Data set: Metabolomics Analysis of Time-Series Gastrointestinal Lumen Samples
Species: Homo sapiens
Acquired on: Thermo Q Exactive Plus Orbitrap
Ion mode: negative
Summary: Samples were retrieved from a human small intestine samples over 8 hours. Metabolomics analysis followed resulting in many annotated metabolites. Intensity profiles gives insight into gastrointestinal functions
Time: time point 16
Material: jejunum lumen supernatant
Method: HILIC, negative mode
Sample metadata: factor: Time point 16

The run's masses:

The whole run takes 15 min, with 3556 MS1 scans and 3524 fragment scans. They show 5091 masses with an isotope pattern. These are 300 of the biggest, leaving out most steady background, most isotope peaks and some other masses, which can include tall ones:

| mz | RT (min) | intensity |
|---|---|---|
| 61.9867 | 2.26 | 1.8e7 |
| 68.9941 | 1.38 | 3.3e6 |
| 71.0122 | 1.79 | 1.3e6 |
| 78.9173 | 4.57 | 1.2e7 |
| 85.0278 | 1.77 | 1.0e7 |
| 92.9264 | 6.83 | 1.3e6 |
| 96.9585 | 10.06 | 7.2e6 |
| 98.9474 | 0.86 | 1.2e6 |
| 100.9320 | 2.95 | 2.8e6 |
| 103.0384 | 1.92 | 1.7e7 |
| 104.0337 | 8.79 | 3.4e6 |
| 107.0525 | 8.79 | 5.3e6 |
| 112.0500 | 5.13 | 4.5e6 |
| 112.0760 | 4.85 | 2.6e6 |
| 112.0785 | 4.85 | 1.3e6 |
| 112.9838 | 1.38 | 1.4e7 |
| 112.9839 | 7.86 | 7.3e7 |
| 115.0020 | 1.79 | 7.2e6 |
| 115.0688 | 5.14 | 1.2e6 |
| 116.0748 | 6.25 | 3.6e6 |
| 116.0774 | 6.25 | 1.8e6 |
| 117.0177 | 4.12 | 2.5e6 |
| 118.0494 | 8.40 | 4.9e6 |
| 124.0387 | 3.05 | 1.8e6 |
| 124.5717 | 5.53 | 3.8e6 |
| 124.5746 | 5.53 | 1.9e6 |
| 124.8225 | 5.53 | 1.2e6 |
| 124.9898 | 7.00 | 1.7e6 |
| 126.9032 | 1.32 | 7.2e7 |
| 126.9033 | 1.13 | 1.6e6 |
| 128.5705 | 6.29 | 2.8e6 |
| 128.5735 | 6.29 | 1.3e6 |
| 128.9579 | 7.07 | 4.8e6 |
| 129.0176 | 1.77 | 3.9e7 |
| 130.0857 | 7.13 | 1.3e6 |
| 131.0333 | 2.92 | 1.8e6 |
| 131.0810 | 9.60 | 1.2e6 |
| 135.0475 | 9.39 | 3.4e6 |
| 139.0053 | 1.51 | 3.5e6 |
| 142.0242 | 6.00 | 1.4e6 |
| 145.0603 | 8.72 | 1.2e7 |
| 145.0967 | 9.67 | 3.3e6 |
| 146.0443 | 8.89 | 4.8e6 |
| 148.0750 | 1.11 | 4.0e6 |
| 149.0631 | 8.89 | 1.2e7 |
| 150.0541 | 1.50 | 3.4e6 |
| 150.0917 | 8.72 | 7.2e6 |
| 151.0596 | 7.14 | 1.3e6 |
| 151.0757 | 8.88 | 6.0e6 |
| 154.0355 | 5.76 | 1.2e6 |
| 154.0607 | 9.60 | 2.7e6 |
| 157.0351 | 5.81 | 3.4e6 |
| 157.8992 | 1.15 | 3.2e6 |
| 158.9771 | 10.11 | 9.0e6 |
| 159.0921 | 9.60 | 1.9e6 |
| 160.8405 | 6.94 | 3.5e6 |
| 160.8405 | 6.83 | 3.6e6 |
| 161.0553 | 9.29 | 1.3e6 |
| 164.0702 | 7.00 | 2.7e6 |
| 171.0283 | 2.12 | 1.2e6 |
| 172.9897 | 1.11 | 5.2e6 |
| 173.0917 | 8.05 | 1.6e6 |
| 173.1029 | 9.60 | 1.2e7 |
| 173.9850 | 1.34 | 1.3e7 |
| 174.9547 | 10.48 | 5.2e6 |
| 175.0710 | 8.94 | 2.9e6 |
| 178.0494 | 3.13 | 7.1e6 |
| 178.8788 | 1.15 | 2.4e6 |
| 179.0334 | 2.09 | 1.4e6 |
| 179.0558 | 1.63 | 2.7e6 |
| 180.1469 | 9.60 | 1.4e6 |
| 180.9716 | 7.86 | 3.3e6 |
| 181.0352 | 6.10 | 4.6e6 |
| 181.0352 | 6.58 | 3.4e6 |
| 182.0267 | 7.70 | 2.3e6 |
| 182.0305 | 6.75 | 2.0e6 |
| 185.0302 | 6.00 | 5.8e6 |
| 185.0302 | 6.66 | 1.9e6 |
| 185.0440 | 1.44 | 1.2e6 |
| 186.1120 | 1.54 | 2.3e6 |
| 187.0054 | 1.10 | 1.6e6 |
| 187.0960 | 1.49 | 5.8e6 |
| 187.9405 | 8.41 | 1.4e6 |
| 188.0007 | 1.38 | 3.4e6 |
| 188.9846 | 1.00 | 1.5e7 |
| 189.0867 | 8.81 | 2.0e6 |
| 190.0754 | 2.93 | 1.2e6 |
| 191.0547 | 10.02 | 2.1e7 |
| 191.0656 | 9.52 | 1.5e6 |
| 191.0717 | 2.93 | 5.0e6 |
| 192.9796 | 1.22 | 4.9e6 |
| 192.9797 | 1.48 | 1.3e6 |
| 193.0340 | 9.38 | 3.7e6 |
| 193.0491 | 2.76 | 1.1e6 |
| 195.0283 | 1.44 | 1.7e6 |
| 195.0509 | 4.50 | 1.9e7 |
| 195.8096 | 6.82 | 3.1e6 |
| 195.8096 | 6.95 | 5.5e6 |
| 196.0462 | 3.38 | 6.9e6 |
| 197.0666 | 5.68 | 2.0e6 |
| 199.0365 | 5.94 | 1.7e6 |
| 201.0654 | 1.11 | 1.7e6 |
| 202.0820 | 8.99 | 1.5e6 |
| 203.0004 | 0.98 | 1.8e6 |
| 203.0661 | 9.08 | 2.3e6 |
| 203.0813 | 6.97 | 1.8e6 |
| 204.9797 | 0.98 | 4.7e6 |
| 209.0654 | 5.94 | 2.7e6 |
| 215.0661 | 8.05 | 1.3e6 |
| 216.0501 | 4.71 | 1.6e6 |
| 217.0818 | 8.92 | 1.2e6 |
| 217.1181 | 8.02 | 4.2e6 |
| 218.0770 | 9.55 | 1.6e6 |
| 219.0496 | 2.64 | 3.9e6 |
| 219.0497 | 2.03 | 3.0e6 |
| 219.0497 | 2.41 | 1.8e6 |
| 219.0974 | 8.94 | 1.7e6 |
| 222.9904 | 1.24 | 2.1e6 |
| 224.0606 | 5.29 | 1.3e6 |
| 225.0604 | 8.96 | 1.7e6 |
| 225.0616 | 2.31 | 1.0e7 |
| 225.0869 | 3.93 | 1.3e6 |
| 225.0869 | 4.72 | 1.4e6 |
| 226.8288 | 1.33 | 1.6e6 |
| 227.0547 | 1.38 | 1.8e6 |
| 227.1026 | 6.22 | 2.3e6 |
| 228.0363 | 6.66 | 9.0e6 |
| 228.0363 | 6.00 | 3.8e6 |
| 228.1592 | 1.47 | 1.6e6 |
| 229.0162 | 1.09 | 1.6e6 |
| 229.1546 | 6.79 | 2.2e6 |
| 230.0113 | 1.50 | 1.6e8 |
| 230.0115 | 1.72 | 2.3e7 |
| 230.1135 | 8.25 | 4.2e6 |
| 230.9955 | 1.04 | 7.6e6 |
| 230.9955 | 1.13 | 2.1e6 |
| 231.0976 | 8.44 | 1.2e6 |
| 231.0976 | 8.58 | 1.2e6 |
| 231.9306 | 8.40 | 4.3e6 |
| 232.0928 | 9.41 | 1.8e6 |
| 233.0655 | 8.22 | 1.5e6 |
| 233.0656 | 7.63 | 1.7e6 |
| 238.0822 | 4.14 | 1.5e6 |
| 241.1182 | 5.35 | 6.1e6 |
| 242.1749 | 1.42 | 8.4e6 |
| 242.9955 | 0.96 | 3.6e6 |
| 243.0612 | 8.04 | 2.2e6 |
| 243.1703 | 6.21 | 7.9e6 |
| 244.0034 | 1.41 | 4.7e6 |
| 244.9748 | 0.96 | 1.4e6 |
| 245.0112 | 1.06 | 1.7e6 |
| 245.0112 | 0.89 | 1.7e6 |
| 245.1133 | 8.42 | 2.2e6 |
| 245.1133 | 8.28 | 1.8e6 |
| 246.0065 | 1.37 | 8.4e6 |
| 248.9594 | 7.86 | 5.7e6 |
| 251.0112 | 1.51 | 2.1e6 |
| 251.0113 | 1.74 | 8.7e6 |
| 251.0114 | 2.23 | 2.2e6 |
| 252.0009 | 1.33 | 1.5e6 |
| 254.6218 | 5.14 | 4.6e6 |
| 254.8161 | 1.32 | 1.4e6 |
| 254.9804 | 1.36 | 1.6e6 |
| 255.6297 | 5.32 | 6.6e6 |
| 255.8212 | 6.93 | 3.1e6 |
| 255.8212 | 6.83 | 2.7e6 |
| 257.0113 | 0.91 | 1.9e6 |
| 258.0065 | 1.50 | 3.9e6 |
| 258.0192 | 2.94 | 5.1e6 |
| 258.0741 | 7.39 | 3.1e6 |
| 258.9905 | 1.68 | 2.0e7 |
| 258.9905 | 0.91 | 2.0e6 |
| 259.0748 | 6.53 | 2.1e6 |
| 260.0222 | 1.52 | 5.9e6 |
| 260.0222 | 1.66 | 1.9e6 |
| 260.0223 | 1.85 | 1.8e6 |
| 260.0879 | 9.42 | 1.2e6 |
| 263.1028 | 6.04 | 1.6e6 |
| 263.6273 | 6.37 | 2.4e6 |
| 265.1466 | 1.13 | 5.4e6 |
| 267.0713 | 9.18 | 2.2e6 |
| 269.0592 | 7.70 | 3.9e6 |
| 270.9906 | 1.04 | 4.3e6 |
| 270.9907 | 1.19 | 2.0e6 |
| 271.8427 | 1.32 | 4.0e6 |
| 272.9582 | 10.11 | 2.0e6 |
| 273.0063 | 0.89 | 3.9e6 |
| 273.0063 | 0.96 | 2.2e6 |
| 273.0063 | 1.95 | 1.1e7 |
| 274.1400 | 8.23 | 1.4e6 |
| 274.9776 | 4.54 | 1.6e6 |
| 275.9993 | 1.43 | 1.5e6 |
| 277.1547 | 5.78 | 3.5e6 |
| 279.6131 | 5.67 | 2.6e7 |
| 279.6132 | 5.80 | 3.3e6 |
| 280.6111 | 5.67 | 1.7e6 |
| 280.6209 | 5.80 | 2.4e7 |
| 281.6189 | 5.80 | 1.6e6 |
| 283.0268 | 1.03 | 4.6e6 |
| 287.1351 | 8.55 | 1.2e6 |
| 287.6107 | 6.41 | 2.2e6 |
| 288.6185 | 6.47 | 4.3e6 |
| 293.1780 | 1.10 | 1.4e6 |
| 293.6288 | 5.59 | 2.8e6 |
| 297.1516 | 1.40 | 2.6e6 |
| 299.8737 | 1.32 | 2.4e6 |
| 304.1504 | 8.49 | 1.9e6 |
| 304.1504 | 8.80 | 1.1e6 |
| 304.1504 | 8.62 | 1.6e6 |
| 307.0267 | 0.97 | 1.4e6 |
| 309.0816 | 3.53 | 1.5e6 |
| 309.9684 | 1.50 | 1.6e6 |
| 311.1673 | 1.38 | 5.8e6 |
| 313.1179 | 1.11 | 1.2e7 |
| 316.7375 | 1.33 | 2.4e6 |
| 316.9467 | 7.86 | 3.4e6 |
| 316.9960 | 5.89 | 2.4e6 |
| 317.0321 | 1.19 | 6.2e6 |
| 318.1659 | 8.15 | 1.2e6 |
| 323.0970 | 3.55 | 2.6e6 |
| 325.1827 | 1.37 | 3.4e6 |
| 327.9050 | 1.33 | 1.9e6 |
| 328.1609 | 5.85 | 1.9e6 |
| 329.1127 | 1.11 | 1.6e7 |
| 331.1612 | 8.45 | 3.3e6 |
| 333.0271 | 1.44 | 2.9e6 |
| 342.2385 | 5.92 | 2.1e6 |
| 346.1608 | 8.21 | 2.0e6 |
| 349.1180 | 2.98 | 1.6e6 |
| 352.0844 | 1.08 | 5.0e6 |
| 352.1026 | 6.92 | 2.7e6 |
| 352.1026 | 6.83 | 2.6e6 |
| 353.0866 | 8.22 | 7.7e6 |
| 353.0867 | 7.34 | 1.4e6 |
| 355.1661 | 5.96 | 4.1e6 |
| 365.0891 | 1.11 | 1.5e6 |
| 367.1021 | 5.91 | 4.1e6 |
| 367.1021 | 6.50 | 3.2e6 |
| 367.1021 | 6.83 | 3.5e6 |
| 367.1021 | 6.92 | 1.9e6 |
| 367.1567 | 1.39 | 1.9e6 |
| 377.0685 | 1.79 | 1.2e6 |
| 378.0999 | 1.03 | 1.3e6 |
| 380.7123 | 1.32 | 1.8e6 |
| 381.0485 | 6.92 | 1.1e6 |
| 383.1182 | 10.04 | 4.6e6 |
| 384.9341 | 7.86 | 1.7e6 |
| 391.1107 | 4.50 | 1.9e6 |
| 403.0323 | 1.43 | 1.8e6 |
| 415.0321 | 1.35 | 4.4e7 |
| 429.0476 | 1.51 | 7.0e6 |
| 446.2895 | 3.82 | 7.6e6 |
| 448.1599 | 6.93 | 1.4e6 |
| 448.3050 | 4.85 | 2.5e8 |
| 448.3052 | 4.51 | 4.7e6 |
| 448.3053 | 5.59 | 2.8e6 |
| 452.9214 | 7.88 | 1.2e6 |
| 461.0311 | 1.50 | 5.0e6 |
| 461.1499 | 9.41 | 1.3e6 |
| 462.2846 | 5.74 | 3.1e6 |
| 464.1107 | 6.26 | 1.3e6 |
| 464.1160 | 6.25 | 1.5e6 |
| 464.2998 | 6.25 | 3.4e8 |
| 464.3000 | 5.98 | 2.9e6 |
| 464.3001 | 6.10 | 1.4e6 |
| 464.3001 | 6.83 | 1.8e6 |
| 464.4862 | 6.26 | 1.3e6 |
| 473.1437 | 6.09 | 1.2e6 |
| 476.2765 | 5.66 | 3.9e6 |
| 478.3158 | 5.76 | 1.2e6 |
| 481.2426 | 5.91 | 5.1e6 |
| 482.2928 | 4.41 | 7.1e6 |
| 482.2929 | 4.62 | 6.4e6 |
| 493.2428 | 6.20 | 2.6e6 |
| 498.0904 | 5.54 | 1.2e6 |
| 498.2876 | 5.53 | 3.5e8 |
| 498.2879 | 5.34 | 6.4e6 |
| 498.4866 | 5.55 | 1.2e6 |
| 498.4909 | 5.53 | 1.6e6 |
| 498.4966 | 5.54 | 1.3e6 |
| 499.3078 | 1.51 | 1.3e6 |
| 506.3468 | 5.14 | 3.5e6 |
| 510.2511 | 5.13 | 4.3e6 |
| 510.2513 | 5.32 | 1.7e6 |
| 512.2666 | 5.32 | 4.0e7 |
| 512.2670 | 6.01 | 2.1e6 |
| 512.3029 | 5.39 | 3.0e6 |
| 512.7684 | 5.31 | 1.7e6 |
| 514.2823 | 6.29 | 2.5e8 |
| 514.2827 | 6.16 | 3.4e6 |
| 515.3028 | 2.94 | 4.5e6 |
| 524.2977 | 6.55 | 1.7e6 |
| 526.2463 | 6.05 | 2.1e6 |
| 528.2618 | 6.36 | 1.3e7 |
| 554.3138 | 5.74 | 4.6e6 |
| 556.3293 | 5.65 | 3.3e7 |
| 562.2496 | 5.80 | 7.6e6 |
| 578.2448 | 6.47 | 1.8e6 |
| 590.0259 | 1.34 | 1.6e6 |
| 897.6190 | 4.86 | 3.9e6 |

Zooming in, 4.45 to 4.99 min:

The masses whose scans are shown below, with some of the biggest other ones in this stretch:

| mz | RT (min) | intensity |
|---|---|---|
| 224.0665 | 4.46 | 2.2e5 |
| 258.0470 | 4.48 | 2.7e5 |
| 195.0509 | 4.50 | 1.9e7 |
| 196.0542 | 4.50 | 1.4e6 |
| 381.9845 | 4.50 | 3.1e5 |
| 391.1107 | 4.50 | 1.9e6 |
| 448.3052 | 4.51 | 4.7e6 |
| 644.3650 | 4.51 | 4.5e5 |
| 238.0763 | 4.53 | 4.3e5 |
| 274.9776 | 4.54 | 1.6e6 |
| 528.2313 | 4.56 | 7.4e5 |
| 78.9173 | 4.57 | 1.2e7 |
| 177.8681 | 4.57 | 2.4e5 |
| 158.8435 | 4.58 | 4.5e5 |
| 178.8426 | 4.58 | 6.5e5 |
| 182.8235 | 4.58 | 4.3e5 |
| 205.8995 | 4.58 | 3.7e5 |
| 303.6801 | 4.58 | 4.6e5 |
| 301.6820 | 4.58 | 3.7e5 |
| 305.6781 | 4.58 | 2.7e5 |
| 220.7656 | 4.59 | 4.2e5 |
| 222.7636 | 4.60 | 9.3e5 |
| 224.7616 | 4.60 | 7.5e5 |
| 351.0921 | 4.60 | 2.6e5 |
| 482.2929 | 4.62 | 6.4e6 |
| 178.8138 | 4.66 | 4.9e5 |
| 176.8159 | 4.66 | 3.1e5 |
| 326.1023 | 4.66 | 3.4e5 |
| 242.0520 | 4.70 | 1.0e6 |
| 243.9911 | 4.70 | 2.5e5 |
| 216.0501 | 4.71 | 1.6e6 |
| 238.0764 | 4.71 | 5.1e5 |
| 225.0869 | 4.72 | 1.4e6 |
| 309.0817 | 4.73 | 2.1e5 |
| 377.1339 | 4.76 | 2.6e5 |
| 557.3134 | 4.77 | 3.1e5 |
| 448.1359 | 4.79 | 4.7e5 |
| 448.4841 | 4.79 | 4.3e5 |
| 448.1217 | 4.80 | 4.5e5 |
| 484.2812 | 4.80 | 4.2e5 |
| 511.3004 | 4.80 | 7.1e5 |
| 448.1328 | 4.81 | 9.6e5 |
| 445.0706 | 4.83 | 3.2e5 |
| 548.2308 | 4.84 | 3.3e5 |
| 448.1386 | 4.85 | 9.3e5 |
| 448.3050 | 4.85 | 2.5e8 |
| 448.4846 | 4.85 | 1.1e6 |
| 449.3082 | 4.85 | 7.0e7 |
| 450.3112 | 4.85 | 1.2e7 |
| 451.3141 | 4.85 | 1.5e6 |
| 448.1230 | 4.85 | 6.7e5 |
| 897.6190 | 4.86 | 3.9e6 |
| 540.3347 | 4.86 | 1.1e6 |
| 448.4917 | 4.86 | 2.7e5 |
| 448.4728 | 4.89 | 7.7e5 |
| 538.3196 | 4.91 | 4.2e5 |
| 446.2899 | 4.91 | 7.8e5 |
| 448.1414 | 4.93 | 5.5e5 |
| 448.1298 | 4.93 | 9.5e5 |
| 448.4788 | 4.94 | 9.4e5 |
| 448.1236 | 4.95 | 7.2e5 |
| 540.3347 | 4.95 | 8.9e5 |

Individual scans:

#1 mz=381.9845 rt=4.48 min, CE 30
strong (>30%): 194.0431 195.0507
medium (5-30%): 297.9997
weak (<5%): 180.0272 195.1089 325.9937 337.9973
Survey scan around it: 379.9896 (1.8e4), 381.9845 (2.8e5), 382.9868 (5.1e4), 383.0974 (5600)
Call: Formula candidates: C14H10NO8P2-, score 0.08.

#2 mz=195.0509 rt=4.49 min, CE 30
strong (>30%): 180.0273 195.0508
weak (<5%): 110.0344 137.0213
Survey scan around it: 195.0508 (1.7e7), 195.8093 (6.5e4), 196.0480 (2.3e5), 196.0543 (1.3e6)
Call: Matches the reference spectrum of 1,7-dimethyluric acid. Formula C7H8N4O3, ion [M-H]-, structure Cn1c(=O)[nH]c2[nH]c(=O)n(C)c2c1=O. No standard was run, so an isomer is possible. Belongs to Imidazopyrimidines.
Peaks:
- 110.0344 C4H4N3O- loss of C3H3NO2
- 180.0273 C6H4N4O3-•
- 195.0508 precursor

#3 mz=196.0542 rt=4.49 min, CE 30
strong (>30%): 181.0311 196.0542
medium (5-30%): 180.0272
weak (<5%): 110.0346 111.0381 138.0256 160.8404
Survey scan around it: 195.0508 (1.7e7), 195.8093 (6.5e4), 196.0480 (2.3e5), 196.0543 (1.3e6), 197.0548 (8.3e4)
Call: Ion formula C7H7N4O3-; adduct and structure open. The selected precursor is its M+1 isotope peak.

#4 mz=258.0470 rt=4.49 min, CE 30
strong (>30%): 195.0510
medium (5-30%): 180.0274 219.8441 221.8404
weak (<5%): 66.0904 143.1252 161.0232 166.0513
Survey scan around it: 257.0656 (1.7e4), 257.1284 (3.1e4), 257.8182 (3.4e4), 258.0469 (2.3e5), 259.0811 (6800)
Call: Elutes with scan 2, and together they fit one molecule, C7H8N4O3, as [M-H]- there and [M+NO3]- here. From this scan alone: Not annotated.

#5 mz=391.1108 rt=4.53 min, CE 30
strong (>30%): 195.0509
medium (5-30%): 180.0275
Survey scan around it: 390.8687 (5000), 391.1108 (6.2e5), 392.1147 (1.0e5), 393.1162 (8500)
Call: Best ion formula, uncertain: C14H15N8O6-. A better scan would help confirm this. Estimated probability 0.80.
Peaks:
- 180.0275 C8H6NO4-
- 195.0509 C7H7N4O3-

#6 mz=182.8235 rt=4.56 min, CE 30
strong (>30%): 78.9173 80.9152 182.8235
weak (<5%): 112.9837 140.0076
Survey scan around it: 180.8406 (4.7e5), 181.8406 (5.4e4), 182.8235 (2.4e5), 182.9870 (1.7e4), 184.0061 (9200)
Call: Reads as inorganic or metal-containing ion. A better scan would help confirm this. Estimated probability 0.74.

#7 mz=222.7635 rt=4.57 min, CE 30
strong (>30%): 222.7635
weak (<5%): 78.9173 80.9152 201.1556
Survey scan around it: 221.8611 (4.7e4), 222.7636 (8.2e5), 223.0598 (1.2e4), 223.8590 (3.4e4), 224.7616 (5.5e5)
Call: Reads as inorganic or metal-containing ion. A better scan would help confirm this. Estimated probability 0.78.

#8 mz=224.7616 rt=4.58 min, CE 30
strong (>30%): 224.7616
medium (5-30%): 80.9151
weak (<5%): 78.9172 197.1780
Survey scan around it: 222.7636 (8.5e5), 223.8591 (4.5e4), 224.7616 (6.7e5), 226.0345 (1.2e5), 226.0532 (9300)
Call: Reads as inorganic or metal-containing ion. A better scan would help confirm this. Estimated probability 0.78.

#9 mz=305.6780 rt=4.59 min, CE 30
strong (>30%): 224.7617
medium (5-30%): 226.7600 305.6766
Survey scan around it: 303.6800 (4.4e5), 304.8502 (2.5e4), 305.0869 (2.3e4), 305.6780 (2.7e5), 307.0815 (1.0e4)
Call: Reads as inorganic or metal-containing ion. A better scan would help confirm this. Estimated probability 0.78.

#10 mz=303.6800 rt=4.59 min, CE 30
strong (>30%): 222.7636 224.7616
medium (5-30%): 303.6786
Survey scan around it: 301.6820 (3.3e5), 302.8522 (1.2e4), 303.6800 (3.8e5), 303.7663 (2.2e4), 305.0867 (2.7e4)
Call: Reads as inorganic or metal-containing ion. Estimated probability 0.80.

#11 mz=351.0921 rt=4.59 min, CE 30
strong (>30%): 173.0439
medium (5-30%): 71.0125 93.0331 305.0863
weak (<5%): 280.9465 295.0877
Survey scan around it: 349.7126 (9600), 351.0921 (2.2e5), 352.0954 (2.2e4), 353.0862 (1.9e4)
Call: Best ion formula, uncertain: C13H19O11-. Estimated probability 0.64.
Peaks:
- 71.0125 C3H3O2-
- 93.0331 C6H5O-
- 173.0439 C7H9O5-
- 305.0863 C12H17O9- loss of CH2O2

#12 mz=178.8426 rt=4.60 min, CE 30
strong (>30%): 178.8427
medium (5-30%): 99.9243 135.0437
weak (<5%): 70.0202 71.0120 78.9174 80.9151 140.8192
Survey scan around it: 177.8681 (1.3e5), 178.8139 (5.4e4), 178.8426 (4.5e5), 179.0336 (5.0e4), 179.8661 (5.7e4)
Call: Reads as inorganic or metal-containing ion. Estimated probability 0.80.

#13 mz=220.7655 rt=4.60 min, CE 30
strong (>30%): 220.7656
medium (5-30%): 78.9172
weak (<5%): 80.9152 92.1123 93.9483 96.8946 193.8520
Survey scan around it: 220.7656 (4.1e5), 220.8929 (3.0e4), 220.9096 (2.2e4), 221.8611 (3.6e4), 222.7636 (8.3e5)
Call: Reads as inorganic or metal-containing ion. Estimated probability 0.65.

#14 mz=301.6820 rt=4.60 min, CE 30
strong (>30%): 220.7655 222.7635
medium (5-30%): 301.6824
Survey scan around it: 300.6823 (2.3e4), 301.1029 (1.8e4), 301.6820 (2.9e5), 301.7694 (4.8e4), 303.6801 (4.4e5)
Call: Reads as inorganic or metal-containing ion. Estimated probability 0.80.

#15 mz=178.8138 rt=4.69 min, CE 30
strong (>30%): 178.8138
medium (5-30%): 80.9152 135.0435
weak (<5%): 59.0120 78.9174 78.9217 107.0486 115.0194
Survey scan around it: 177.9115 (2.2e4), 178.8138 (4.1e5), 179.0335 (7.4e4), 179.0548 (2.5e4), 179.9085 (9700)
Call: Reads as inorganic or metal-containing ion. Estimated probability 0.80.

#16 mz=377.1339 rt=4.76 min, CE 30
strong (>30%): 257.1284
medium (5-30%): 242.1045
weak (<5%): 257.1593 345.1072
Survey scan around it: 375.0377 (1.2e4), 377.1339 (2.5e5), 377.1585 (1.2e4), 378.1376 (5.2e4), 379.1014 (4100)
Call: Best ion formula, uncertain: C18H21N2O7-. Estimated probability 0.66.
Peaks:
- 257.1284 C15H17N2O2-

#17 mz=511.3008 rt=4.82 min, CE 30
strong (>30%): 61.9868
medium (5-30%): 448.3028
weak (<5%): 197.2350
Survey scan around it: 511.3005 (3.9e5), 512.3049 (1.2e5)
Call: Formula candidates: C26H43N2O8-, score 0.20.

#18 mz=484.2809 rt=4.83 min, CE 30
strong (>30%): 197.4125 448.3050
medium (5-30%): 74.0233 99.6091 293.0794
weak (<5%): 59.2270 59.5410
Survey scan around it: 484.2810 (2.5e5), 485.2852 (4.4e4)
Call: Tentatively glycodeoxycholic acid, CC(CCC(=O)NCC(=O)O)C1CCC2C3CCC4CC(O)CCC4(C)C3CC(O)C12C or a related isomer (C26H43NO5, [M+Cl]-). Estimated probability 0.52.
Peaks:
- 74.0233 C2H4NO2-
- 448.3050 C26H42NO5- loss of HCl

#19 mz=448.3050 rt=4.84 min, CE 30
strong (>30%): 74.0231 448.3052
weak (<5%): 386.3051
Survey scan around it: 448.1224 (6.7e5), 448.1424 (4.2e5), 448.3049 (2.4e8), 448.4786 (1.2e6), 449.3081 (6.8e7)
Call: Glycoursodeoxycholic acid, CC(CCC(=O)NCC(=O)O)C1CCC2C3C(O)CC4CC(O)CCC4(C)C3CCC12C or a close isomer (C26H43NO5, [M-H]-). Estimated probability 0.95. Class: Steroids and steroid derivatives.
Peaks:
- 74.0231 C2H4NO2-
- 386.3051 C25H40NO2- loss of CH2O3
- 448.3052 precursor

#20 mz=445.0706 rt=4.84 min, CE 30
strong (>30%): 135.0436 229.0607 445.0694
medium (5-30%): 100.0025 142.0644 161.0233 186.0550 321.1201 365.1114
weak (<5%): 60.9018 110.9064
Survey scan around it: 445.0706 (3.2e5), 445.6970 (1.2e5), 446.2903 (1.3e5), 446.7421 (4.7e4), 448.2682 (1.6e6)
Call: Losses from the precursor: SO3 to 365.1114. Fragments with one fitting formula: 142.0644 C10H8N-, 100.0025 C3H2NO3-.

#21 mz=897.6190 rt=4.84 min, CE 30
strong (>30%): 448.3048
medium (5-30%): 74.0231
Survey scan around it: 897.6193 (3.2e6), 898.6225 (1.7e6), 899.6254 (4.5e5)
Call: Appears at about the same time as scan 19, and together they fit one molecule, C26H43NO5, as [M-H]- there and [2M-H]- here. That would make the ion C52H85N2O10-.
Peaks:
- 74.0231 C2H4NO2-

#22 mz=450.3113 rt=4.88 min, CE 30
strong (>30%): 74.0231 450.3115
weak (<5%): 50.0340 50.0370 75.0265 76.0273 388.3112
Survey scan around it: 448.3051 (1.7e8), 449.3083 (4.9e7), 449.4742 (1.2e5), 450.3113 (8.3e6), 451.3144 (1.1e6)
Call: [M-H]- of C26H43NO5; probably Glycoursodeoxycholic acid, CC(CCC(=O)NCC(=O)O)C1CCC2C3C(O)CC4CC(O)CCC4(C)C3CCC12C or a near isomer. Estimated probability 0.80. Class: Steroids and steroid derivatives. The selected precursor is its M+2 isotope peak.

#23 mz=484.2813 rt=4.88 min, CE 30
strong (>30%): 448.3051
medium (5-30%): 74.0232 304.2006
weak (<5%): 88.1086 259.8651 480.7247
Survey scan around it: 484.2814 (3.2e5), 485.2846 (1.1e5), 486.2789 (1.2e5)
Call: Elutes with scan 19, and the two masses fit one molecule, C26H43NO5, as [M-H]- there and [M+Cl]- here. That would make the ion C26H43ClNO5-.
Structure candidates for C26H43NO5 [M+Cl]-, most likely first:
- glycodeoxycholic acid, CC(CCC(=O)NCC(=O)O)C1CCC2C3CCC4CC(O)CCC4(C)C3CC(O)C12C 29%
- Glycoursodeoxycholic acid, CC(CCC(=O)NCC(=O)O)C1CCC2C3C(O)CC4CC(O)CCC4(C)C3CCC12C 16%
- Glycohyodeoxycholic acid, CC(CCC(=O)NCC(=O)O)C1CCC2C3CC(O)C4CC(O)CCC4(C)C3CCC12C 4%
- not listed 51%
Peaks:
- 74.0232 C2H4NO2-
- 304.2006 C16H31ClNO2-
- 448.3051 C26H42NO5- loss of HCl

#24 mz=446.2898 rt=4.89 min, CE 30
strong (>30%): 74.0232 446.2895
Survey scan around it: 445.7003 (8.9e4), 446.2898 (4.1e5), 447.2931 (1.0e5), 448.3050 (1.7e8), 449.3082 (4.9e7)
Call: C26H40NO5-; most likely C26H41NO5 as [M-H]-. No structure assigned. Estimated probability 0.81. Class: Steroids and steroid derivatives.
Peaks:
- 74.0232 C2H4NO2-
- 446.2895 precursor

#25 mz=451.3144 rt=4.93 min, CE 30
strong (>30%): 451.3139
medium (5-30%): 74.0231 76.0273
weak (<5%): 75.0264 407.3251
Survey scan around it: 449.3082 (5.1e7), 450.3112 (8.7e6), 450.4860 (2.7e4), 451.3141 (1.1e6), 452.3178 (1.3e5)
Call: Formula candidates: C25H43N2O5-, score 0.59. Under C25H43N2O5-: fragment formulas: 407.3251 C24H43N2O3-, 74.0231 C2H4NO2-.

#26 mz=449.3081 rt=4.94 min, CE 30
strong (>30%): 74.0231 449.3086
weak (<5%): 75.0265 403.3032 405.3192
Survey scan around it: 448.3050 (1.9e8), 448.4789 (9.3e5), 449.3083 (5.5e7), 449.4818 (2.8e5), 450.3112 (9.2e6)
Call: [M-H]- of C26H43NO5; probably Glycoursodeoxycholic acid, CC(CCC(=O)NCC(=O)O)C1CCC2C3C(O)CC4CC(O)CCC4(C)C3CCC12C or a near isomer. Estimated probability 0.89. Class: Steroids and steroid derivatives. The selected precursor is its M+1 isotope peak.

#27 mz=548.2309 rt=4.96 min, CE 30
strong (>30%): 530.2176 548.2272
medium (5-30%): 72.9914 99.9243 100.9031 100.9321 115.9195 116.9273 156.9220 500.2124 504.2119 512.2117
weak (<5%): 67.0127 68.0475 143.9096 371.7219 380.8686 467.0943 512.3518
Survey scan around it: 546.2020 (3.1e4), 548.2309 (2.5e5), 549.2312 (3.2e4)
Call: Losses from the precursor: H2O to 530.2176. Fragments with one fitting formula: 72.9914 C2HO3-.

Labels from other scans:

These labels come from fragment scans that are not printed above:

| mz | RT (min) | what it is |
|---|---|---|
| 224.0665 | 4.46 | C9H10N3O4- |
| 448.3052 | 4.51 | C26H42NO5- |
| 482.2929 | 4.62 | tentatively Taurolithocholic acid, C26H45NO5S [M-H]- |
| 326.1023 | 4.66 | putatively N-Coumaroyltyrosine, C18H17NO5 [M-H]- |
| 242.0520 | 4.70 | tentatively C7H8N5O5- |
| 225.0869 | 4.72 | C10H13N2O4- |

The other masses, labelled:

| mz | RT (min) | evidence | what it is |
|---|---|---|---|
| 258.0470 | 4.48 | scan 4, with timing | probably [M+NO3]- of the molecule that gives 195.0509 (putatively 1,7-dimethyluric acid) |
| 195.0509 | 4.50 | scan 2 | putatively 1,7-dimethyluric acid, C7H8N4O3 [M-H]- |
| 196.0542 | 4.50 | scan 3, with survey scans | probably an isotope peak of 195.0509 |
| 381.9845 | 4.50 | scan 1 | unknown |
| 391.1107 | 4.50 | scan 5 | tentatively C14H15N8O6- |
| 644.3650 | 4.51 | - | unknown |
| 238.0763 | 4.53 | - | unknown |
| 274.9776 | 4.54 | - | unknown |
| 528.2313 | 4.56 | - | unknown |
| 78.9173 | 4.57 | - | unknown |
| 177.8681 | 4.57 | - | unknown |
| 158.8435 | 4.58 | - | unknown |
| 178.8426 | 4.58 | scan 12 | probably an inorganic or metal-containing ion |
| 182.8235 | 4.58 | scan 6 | probably an inorganic or metal-containing ion |
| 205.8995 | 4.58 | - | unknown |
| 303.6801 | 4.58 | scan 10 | probably an inorganic or metal-containing ion |
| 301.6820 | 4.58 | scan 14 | probably an inorganic or metal-containing ion |
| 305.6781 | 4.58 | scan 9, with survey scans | probably an isotope peak of 303.6801 |
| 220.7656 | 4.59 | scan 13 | probably an inorganic or metal-containing ion |
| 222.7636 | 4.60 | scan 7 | probably an inorganic or metal-containing ion |
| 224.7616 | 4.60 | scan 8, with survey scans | probably an isotope peak of 222.7636 |
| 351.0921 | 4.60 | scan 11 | tentatively C13H19O11- |
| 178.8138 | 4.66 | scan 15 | probably an inorganic or metal-containing ion |
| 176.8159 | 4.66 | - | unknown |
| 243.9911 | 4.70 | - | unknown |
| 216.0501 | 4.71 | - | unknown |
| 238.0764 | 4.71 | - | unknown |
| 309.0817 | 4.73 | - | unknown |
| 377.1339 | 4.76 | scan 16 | tentatively C18H21N2O7- |
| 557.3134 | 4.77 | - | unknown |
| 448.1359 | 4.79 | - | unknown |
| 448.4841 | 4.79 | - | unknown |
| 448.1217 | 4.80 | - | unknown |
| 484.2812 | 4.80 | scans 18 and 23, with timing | tentatively glycodeoxycholic acid or an isomer, C26H43NO5 [M+Cl]-, though it may just be [M+Cl]- of the molecule that gives 448.3050 (Glycoursodeoxycholic acid or an isomer) |
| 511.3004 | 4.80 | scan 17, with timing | probably [M+NO3]- of the molecule that gives 448.3050 (Glycoursodeoxycholic acid or an isomer) |
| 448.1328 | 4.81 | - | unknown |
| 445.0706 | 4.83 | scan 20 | unknown |
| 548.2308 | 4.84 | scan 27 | unknown |
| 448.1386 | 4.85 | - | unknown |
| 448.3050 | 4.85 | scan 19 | Glycoursodeoxycholic acid or an isomer, C26H43NO5 [M-H]- |
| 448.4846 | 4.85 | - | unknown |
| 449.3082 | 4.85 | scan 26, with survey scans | probably an isotope peak of 448.3050 |
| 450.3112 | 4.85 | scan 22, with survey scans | probably an isotope peak of 448.3050 |
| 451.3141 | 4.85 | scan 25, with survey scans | probably an isotope peak of 448.3050 |
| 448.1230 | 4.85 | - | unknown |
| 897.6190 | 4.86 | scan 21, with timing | probably [2M-H]- of the molecule that gives 448.3050 (Glycoursodeoxycholic acid or an isomer) |
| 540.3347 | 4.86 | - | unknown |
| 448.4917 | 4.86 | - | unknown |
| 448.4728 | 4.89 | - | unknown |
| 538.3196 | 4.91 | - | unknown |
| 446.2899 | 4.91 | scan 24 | probably C26H41NO5 [M-H]- |
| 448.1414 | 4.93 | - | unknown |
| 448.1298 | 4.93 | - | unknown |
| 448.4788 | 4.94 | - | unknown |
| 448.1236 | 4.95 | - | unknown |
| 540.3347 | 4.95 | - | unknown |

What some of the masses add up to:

- At 4.50 min, 2 masses probably come from one molecule, putatively 1,7-dimethyluric acid (C7H8N4O3): 195.0509 [M-H]- and 258.0470 [M+NO3]-.
- At 4.85 min, 3 masses probably come from one molecule, Glycoursodeoxycholic acid or an isomer (C26H43NO5): 448.3050 [M-H]-, 511.3004 [M+NO3]- and 897.6190 [2M-H]-.